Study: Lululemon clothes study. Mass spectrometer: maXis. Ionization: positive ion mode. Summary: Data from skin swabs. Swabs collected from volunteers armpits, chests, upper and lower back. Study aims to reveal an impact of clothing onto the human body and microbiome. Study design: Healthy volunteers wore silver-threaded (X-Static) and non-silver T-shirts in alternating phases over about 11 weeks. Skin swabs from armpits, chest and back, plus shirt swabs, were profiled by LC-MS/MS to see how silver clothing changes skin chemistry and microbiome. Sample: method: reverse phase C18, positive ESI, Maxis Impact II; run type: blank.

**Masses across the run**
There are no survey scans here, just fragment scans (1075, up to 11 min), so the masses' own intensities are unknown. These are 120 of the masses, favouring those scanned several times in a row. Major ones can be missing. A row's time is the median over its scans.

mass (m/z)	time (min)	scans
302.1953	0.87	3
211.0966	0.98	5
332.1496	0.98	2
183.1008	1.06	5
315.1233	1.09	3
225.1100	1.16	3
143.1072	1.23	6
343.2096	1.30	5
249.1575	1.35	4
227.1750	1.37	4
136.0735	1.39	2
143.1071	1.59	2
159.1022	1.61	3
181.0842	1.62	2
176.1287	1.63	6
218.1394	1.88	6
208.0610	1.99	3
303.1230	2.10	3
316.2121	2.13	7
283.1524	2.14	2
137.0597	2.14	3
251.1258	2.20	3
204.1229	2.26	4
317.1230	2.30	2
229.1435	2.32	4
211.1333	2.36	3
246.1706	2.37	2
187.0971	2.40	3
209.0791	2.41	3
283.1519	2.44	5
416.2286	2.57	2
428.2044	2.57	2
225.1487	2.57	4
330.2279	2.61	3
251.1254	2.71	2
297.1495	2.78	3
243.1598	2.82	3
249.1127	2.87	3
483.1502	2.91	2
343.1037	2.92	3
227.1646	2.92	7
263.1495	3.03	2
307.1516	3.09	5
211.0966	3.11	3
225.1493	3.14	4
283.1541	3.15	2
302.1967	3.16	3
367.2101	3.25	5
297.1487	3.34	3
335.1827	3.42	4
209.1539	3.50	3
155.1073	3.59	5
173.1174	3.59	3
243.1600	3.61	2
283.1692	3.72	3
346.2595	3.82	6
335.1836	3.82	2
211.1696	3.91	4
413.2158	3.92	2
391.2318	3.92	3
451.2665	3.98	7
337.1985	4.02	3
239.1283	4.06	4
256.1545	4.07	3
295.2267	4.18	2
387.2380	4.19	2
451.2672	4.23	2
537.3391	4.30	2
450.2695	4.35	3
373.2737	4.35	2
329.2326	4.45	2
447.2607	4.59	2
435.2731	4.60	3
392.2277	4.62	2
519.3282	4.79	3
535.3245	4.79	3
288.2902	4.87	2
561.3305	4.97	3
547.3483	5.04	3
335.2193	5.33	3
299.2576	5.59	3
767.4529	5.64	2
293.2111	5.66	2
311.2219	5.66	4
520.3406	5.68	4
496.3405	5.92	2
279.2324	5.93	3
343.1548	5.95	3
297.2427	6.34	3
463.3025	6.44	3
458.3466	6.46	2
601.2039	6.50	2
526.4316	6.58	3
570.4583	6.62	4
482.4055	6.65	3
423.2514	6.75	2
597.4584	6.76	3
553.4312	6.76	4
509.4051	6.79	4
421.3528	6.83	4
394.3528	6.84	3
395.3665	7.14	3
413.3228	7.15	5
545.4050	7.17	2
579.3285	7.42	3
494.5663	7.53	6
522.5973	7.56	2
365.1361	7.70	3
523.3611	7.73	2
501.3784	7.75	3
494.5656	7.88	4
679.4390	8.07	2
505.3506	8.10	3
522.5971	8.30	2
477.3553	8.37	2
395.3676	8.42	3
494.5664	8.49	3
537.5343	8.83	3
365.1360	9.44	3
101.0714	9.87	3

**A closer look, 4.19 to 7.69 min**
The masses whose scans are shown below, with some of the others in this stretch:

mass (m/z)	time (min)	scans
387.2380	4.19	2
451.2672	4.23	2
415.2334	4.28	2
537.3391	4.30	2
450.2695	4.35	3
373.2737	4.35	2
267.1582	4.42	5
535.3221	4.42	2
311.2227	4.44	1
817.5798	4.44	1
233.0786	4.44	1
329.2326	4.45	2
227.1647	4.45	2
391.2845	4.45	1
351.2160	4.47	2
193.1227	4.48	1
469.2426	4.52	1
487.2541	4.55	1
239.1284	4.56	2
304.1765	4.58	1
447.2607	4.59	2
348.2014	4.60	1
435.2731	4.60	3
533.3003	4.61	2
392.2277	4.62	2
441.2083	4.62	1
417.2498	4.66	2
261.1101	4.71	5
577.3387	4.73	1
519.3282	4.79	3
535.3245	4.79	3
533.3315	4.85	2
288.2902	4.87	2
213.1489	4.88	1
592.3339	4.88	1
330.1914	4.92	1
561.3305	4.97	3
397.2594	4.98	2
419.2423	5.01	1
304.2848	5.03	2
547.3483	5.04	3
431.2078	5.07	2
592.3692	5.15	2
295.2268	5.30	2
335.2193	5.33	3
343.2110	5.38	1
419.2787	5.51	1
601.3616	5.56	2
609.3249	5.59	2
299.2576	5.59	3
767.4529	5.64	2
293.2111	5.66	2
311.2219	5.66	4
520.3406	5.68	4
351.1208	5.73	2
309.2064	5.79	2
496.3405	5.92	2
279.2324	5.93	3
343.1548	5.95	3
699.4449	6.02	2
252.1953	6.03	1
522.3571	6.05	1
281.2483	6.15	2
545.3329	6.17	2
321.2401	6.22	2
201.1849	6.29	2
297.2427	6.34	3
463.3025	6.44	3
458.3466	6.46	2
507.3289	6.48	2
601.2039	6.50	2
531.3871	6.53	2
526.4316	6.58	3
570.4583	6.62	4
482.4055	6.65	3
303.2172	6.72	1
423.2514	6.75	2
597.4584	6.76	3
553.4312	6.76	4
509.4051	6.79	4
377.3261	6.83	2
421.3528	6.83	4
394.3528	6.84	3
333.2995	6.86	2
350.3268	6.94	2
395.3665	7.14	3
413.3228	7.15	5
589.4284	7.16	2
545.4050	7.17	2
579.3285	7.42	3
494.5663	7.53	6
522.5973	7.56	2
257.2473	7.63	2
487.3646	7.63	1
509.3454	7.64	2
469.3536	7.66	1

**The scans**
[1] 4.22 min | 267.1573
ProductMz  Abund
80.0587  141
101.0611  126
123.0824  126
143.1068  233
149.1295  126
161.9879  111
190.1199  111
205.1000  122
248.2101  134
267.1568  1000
Best ion formula, uncertain: C15H23O4+. A better scan would help confirm this.

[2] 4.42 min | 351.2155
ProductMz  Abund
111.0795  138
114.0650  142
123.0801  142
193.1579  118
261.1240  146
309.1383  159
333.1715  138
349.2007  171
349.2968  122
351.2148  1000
Best ion formula, uncertain: C20H31O5+.

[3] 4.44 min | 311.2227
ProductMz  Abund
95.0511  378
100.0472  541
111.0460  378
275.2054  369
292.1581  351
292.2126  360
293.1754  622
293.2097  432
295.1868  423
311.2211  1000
Best ion formula, uncertain: C18H31O4+. A better scan would help confirm this. Some main peaks are unassigned, so the spectrum may be mixed.

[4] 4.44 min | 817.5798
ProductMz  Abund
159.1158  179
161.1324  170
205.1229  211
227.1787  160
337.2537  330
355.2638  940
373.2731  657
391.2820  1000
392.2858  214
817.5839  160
Best ion formula, uncertain: C48H81O10+. (p = 0.82).
Peak assignments:
- 817.5839 = precursor
- 391.2820 = C24H39O4+
- 373.2731 = C24H37O3+
- 355.2638 = C24H35O2+
- 337.2537 = C24H33O+
- 227.1787 = C17H23+
- 205.1229 = C13H17O2+
- 161.1324 = C12H17+
- 159.1158 = C12H15+

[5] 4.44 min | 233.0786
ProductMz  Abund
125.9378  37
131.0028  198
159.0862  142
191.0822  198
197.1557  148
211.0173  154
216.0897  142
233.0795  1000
Best ion formula, uncertain: C11H14NaO4+. This ion alone may not settle the call.

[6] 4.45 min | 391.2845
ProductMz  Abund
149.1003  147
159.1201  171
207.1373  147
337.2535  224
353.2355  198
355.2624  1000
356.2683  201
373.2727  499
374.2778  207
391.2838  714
Composition C24H39O4+; not identified further. (p = 0.98). Likely class: Steroids and steroid derivatives.
Peak assignments:
- 391.2838 = precursor
- 373.2727 = C24H37O3+ (loss of H2O)
- 355.2624 = C24H35O2+ (loss of 2 H2O)
- 337.2535 = C24H33O+ (loss of 3 H2O)
- 207.1373 = C13H19O2+

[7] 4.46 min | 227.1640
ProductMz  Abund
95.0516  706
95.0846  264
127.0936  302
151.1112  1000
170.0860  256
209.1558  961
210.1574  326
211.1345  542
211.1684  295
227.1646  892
Best ion formula, uncertain: C13H23O3+.

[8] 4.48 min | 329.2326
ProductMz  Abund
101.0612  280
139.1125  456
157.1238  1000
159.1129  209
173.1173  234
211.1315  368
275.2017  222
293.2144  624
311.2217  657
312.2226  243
Best ion formula, uncertain: C18H33O5+. (p = 0.81).
Peak assignments:
- 311.2217 = C18H31O4+ (loss of H2O)
- 293.2144 = C18H29O3+ (loss of 2 H2O)
- 275.2017 = C18H27O2+ (loss of 3 H2O)
- 211.1315 = C12H19O3+
- 173.1173 = C9H17O3+
- 157.1238 = C9H17O2+
- 139.1125 = C9H15O+
- 101.0612 = C5H9O2+

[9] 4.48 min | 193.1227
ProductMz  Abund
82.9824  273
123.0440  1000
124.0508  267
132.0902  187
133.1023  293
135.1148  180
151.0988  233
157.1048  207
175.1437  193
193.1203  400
Ion C12H17O2+, likely [M+H]+ of C12H16O2; structure open.

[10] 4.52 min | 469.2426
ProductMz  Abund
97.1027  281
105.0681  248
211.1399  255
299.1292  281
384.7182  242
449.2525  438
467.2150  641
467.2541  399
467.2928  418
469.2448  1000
Best ion formula, uncertain: C22H38NaO9+. This ion alone may not settle the call.

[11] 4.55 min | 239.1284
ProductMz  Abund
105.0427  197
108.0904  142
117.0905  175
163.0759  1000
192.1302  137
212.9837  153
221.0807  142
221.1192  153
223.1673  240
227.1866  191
Best ion formula, uncertain: C13H19O4+.

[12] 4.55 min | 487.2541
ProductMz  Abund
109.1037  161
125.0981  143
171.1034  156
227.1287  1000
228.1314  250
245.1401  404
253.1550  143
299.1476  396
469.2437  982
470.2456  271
Losses from the precursor: H2O to 469.2437. Tentative formulas, best first: C26H33F2N4O3+ 0.09. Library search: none.

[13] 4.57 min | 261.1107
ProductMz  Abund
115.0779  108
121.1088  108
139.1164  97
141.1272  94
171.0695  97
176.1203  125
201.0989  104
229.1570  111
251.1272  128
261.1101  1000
Best ion formula, uncertain: C13H18NaO4+. This ion alone may not settle the call.

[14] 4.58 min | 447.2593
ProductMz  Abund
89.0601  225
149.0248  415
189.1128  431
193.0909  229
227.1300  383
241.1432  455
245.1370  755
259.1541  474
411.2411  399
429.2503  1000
Best ion formula, uncertain: C22H39O9+.
Peak assignments:
- 429.2503 = C22H37O8+ (loss of H2O)
- 411.2411 = C22H35O7+ (loss of 2 H2O)
- 259.1541 = C13H23O5+
- 245.1370 = C12H21O5+
- 241.1432 = C13H21O4+
- 227.1300 = C12H19O4+
- 189.1128 = C9H17O4+
- 149.0248 = C8H5O3+
- 89.0601 = C4H9O2+

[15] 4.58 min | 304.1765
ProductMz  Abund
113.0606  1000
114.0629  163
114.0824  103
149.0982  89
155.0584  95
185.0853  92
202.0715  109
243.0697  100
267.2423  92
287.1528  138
Best ion formula, uncertain: C14H26NO6+. A better scan would help confirm this. (p = 0.71).
Chance of each structure for C14H22O6 [M+NH4]+:
- C=C(C)C(=O)OCCOCCOCCOC(=O)C(=C)C (0.18)
- something else (0.82)
Peak assignments:
- 202.0715 = C8H12NO5+
- 113.0606 = C6H9O2+

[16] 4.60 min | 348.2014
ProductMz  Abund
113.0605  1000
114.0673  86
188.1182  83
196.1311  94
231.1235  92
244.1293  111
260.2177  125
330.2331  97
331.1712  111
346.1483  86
Best ion formula, uncertain: C16H30NO7+. (p = 0.57).
Chance of each structure for C16H26O7 [M+NH4]+:
- Tetraethylene glycol dimethacrylate, C=C(C)C(=O)OCCOCCOCCOCCOC(=O)C(=C)C (0.45)
- something else (0.55)
Peak assignments:
- 231.1235 = C11H19O5+
- 196.1311 = C11H18NO2+
- 113.0605 = C6H9O2+

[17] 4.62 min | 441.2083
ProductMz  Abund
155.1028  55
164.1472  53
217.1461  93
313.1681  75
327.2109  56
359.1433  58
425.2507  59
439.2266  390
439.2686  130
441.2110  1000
No formula scored well. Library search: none.

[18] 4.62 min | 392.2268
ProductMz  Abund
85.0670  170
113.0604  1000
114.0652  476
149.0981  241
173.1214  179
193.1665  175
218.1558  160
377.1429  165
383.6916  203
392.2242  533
Best ion formula, uncertain: C18H34NO8+. The call may need more than this one scan.

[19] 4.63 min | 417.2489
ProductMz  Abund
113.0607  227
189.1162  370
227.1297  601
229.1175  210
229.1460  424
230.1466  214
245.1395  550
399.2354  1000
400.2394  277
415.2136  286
Best ion formula, uncertain: C21H37O8+. A better scan would help confirm this.

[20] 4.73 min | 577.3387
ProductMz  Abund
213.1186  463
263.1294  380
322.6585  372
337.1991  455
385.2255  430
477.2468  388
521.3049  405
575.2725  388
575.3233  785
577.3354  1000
Best ion formula, uncertain: C32H49O9+.

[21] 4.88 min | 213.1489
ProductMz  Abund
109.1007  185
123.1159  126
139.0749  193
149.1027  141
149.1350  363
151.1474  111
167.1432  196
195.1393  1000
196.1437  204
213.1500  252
Ion C12H21O3+, likely [M+H]+ of C12H20O3; structure open. (p = 0.95).
Peak assignments:
- 213.1500 = precursor
- 195.1393 = C12H19O2+ (loss of H2O)
- 167.1432 = C11H19O+ (loss of CH2O2)
- 151.1474 = C11H19+ (loss of CH2O3)
- 139.0749 = C8H11O2+ (loss of C4H10O)
- 123.1159 = C9H15+ (loss of C3H6O3)
- 109.1007 = C8H13+

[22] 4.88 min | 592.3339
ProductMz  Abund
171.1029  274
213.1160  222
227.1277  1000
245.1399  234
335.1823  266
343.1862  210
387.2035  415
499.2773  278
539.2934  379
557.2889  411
Best ion formula, uncertain: C28H50NO12+. This ion alone may not settle the call. (p = 0.71).
Peak assignments:
- 499.2773 = C22H43O12+ (loss of C6H7N)
- 387.2035 = C19H31O8+
- 245.1399 = C12H21O5+
- 227.1277 = C12H19O4+
- 171.1029 = C9H15O3+

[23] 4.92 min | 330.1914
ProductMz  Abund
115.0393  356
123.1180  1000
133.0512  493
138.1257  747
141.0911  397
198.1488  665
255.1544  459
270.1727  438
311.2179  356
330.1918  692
Best ion formula, uncertain: C16H28NO6+. Some main peaks are unassigned, so the spectrum may be mixed.

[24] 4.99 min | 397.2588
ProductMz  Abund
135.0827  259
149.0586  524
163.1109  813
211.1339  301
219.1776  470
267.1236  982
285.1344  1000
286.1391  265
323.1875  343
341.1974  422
[M+H]+ of C22H36O6; best candidate, uncertain: CC(C)(C)c1cc(CCC(=O)OCC(CO)(CO)CO)cc(C(C)(C)C)c1O. A better scan would help confirm this. (p = 0.69).
Chance of each structure for C22H36O6 [M+H]+:
- CC(C)(C)c1cc(CCC(=O)OCC(CO)(CO)CO)cc(C(C)(C)C)c1O (0.69)
- something else (0.31)
Peak assignments:
- 341.1974 = C18H29O6+ (loss of C4H8)
- 323.1875 = C18H27O5+ (loss of C4H10O)
- 285.1344 = C14H21O6+
- 267.1236 = C14H19O5+
- 211.1339 = C12H19O3+
- 163.1109 = C11H15O+
- 149.0586 = C9H9O2+

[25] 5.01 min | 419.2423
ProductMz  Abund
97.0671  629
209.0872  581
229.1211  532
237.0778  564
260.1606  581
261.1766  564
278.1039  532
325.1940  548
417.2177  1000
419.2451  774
Elutes with scan 24, and together they fit one molecule, C22H36O6, as [M+H]+ there and [M+Na]+ here. The ion is then C22H36NaO6+.

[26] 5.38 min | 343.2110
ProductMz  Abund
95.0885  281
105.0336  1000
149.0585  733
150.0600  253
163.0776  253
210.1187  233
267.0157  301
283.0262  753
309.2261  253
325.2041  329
Losses from the precursor: H2S to 309.2261. No formula scored well. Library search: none.

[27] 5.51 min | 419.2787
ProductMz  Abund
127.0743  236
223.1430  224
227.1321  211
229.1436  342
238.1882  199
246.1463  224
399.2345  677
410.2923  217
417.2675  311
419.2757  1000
No formula scored well. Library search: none.

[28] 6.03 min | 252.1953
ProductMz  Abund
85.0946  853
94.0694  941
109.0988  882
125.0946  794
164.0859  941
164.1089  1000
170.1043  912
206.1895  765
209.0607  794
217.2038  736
Losses from the precursor: CH2O2 to 206.1895. No formula scored well. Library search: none.

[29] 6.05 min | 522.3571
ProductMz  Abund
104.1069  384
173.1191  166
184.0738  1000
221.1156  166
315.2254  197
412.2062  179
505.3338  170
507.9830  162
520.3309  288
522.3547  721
lysophosphatidylcholine; LPC 18:1; C26H52NO7P; [M+H]+. The chain is known only by its carbons and double bonds.
Peak assignments:
- 522.3547 = precursor
- 505.3338 = C26H50O7P+ (loss of NH3)
- 221.1156 = C13H17O3+
- 173.1191 = C9H17O3+
- 104.1069 = C5H14NO+

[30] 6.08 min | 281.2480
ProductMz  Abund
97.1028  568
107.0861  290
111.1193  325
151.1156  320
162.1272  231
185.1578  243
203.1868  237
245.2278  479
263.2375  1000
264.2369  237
Composition C18H33O2+; not identified further. (p = 1.00).
Peak assignments:
- 263.2375 = C18H31O+ (loss of H2O)
- 245.2278 = C18H29+ (loss of 2 H2O)
- 107.0861 = C8H11+
- 97.1028 = C7H13+

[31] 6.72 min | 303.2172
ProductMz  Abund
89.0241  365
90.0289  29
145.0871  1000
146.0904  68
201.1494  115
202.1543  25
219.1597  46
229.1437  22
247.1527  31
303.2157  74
Ion C16H31O5+, likely [M+H]+ of C16H30O5; structure open. (p = 0.99).
Chance of each structure for C16H30O5 [M+H]+:
- dibutyl 2-butoxybutanedioate, CCCCOC(=O)CC(OCCCC)C(=O)OCCCC (0.50)
- bis(2-methylpropyl) 2-(2-methylpropoxy)butanedioate, CC(C)COC(=O)CC(OCC(C)C)C(=O)OCC(C)C (0.15)
- something else (0.35)
Peak assignments:
- 303.2157 = precursor
- 219.1597 = C11H23O4+ (loss of C5H8O)
- 201.1494 = C11H21O3+
- 145.0871 = C7H13O3+
- 89.0241 = C3H5O3+

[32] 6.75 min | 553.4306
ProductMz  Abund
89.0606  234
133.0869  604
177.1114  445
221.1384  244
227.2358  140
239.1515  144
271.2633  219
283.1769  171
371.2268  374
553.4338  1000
Ion C29H61O9+, likely [M+H]+ of C29H60O9; structure open. (p = 0.92).
Chance of each structure for C29H60O9 [M+H]+:
- CCCCCCCCCCCCCOCCOCCOCCOCCOCCOCCOCCOCCO (0.36)
- CC(C)CCCCCCCCCCOCCOCCOCCOCCOCCOCCOCCOCCO (0.05)
- something else (0.59)
Peak assignments:
- 553.4338 = precursor
- 371.2268 = C16H35O9+
- 283.1769 = C12H27O7+
- 271.2633 = C17H35O2+
- 239.1515 = C10H23O6+
- 227.2358 = C15H31O+
- 221.1384 = C10H21O5+
- 177.1114 = C8H17O4+
- 133.0869 = C6H13O3+
- 89.0606 = C4H9O2+

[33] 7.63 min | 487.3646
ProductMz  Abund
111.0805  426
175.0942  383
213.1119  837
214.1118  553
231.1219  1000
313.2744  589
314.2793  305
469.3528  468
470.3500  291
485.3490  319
Losses from the precursor: H2O to 469.3528. Tentative formulas, best first: C28H47N4O3+ 0.36. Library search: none.

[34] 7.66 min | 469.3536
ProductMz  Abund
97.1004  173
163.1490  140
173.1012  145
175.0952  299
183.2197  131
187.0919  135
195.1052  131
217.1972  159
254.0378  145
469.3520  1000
Fragments with one fitting formula: 163.1490 C12H19+, 97.1004 C7H13+. No formula scored well. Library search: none.

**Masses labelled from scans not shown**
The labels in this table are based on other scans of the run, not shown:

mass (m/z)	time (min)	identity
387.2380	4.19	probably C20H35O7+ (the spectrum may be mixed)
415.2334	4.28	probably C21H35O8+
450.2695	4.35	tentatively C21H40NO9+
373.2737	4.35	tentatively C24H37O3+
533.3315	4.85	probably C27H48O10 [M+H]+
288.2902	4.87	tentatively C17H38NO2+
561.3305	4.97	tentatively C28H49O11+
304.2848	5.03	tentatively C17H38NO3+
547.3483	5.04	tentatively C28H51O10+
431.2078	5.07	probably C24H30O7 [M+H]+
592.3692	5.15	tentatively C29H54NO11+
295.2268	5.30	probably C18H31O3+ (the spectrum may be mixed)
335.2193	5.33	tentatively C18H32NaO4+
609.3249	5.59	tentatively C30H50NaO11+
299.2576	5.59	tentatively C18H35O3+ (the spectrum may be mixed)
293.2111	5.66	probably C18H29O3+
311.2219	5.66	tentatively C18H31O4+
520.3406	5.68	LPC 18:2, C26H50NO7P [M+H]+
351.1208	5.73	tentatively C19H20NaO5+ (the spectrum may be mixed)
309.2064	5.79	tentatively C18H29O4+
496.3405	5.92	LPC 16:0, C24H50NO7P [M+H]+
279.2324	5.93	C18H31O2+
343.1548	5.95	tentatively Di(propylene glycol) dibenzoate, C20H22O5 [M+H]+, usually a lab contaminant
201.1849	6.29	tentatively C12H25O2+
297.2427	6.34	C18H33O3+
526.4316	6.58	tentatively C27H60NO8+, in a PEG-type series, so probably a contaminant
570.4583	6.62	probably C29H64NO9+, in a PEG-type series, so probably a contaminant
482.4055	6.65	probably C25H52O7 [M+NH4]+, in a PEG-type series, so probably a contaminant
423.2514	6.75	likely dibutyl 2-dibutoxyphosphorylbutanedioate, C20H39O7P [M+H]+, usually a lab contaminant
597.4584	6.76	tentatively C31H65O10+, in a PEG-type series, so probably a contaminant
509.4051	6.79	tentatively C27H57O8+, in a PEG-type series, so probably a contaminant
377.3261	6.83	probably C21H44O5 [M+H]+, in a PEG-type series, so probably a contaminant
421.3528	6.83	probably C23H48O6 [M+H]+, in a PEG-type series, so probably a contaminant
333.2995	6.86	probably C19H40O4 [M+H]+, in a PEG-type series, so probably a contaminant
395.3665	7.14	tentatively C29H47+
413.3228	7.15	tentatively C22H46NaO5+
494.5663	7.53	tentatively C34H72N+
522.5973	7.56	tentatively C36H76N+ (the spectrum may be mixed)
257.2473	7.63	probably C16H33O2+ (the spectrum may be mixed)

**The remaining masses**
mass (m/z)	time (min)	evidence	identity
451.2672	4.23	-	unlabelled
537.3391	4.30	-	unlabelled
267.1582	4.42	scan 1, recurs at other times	tentatively C15H23O4+ (perhaps background, or a peak's tail)
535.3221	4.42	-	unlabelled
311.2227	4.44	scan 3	tentatively C18H31O4+ (the spectrum may be mixed)
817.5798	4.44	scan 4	tentatively C48H81O10+
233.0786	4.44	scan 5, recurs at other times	tentatively C11H14NaO4+ (perhaps background, or a peak's tail)
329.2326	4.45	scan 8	tentatively C18H33O5+
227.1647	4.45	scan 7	tentatively C13H23O3+
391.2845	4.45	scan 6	C24H39O4+
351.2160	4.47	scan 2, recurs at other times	tentatively C20H31O5+ (perhaps background, or a peak's tail)
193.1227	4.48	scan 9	probably C12H16O2 [M+H]+
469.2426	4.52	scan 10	tentatively C22H38NaO9+
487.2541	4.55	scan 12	unlabelled
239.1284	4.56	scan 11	tentatively C13H19O4+
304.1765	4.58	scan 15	tentatively C14H26NO6+
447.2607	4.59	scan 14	tentatively C22H39O9+
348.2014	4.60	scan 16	tentatively C16H30NO7+
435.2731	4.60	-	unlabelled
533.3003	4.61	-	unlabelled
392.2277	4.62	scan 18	tentatively C18H34NO8+
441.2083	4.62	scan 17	unlabelled
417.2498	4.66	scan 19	tentatively C21H37O8+
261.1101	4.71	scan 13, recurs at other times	tentatively C13H18NaO4+ (perhaps background, or a peak's tail)
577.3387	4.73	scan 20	tentatively C32H49O9+
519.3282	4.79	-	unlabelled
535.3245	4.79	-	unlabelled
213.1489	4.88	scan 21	probably C12H20O3 [M+H]+
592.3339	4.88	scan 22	tentatively C28H50NO12+
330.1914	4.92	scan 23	tentatively C16H28NO6+ (the spectrum may be mixed)
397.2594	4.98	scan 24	tentatively CC(C)(C)c1cc(CCC(=O)OCC(CO)(CO)CO)cc(C(C)(C)C)c1O, C22H36O6 [M+H]+, usually a lab contaminant
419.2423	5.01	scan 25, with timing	probably [M+Na]+ of the molecule that gives 397.2594 (C22H36O6), usually a lab contaminant
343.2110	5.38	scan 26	unlabelled
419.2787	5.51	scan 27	unlabelled
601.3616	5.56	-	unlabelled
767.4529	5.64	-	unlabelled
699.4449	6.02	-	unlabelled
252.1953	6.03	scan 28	unlabelled
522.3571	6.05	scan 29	LPC 18:1, C26H52NO7P [M+H]+
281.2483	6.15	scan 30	C18H33O2+
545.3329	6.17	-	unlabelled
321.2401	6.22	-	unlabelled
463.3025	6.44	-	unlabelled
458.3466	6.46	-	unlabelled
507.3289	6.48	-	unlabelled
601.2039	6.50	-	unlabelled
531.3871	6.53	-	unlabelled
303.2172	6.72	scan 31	probably C16H30O5 [M+H]+
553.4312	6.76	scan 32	probably C29H60O9 [M+H]+, in a PEG-type series, so probably a contaminant
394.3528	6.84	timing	probably [M+NH4]+ of the molecule that gives 377.3261 (C21H44O5), in a PEG-type series, so probably a contaminant
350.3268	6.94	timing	probably [M+NH4]+ of the molecule that gives 333.2995 (C19H40O4), in a PEG-type series, so probably a contaminant
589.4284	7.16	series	probably an ethoxylated polymer, one of a series with steps of C2H4O
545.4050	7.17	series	probably an ethoxylated polymer, one of a series with steps of C2H4O
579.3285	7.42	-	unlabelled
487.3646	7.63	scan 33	unlabelled
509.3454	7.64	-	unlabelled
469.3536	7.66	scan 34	unlabelled

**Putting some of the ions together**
- At 4.98 min, 2 masses probably come from one molecule, tentatively CC(C)(C)c1cc(CCC(=O)OCC(CO)(CO)CO)cc(C(C)(C)C)c1O (C22H36O6), usually a lab contaminant: 397.2594 [M+H]+ and 419.2423 [M+Na]+.
- At 6.83 min, 2 masses probably come from one molecule, C21H44O5, in a PEG-type series, so probably a contaminant: 377.3261 [M+H]+ and 394.3528 [M+NH4]+.
- At 6.86 min, 2 masses probably come from one molecule, C19H40O4, in a PEG-type series, so probably a contaminant: 333.2995 [M+H]+ and 350.3268 [M+NH4]+.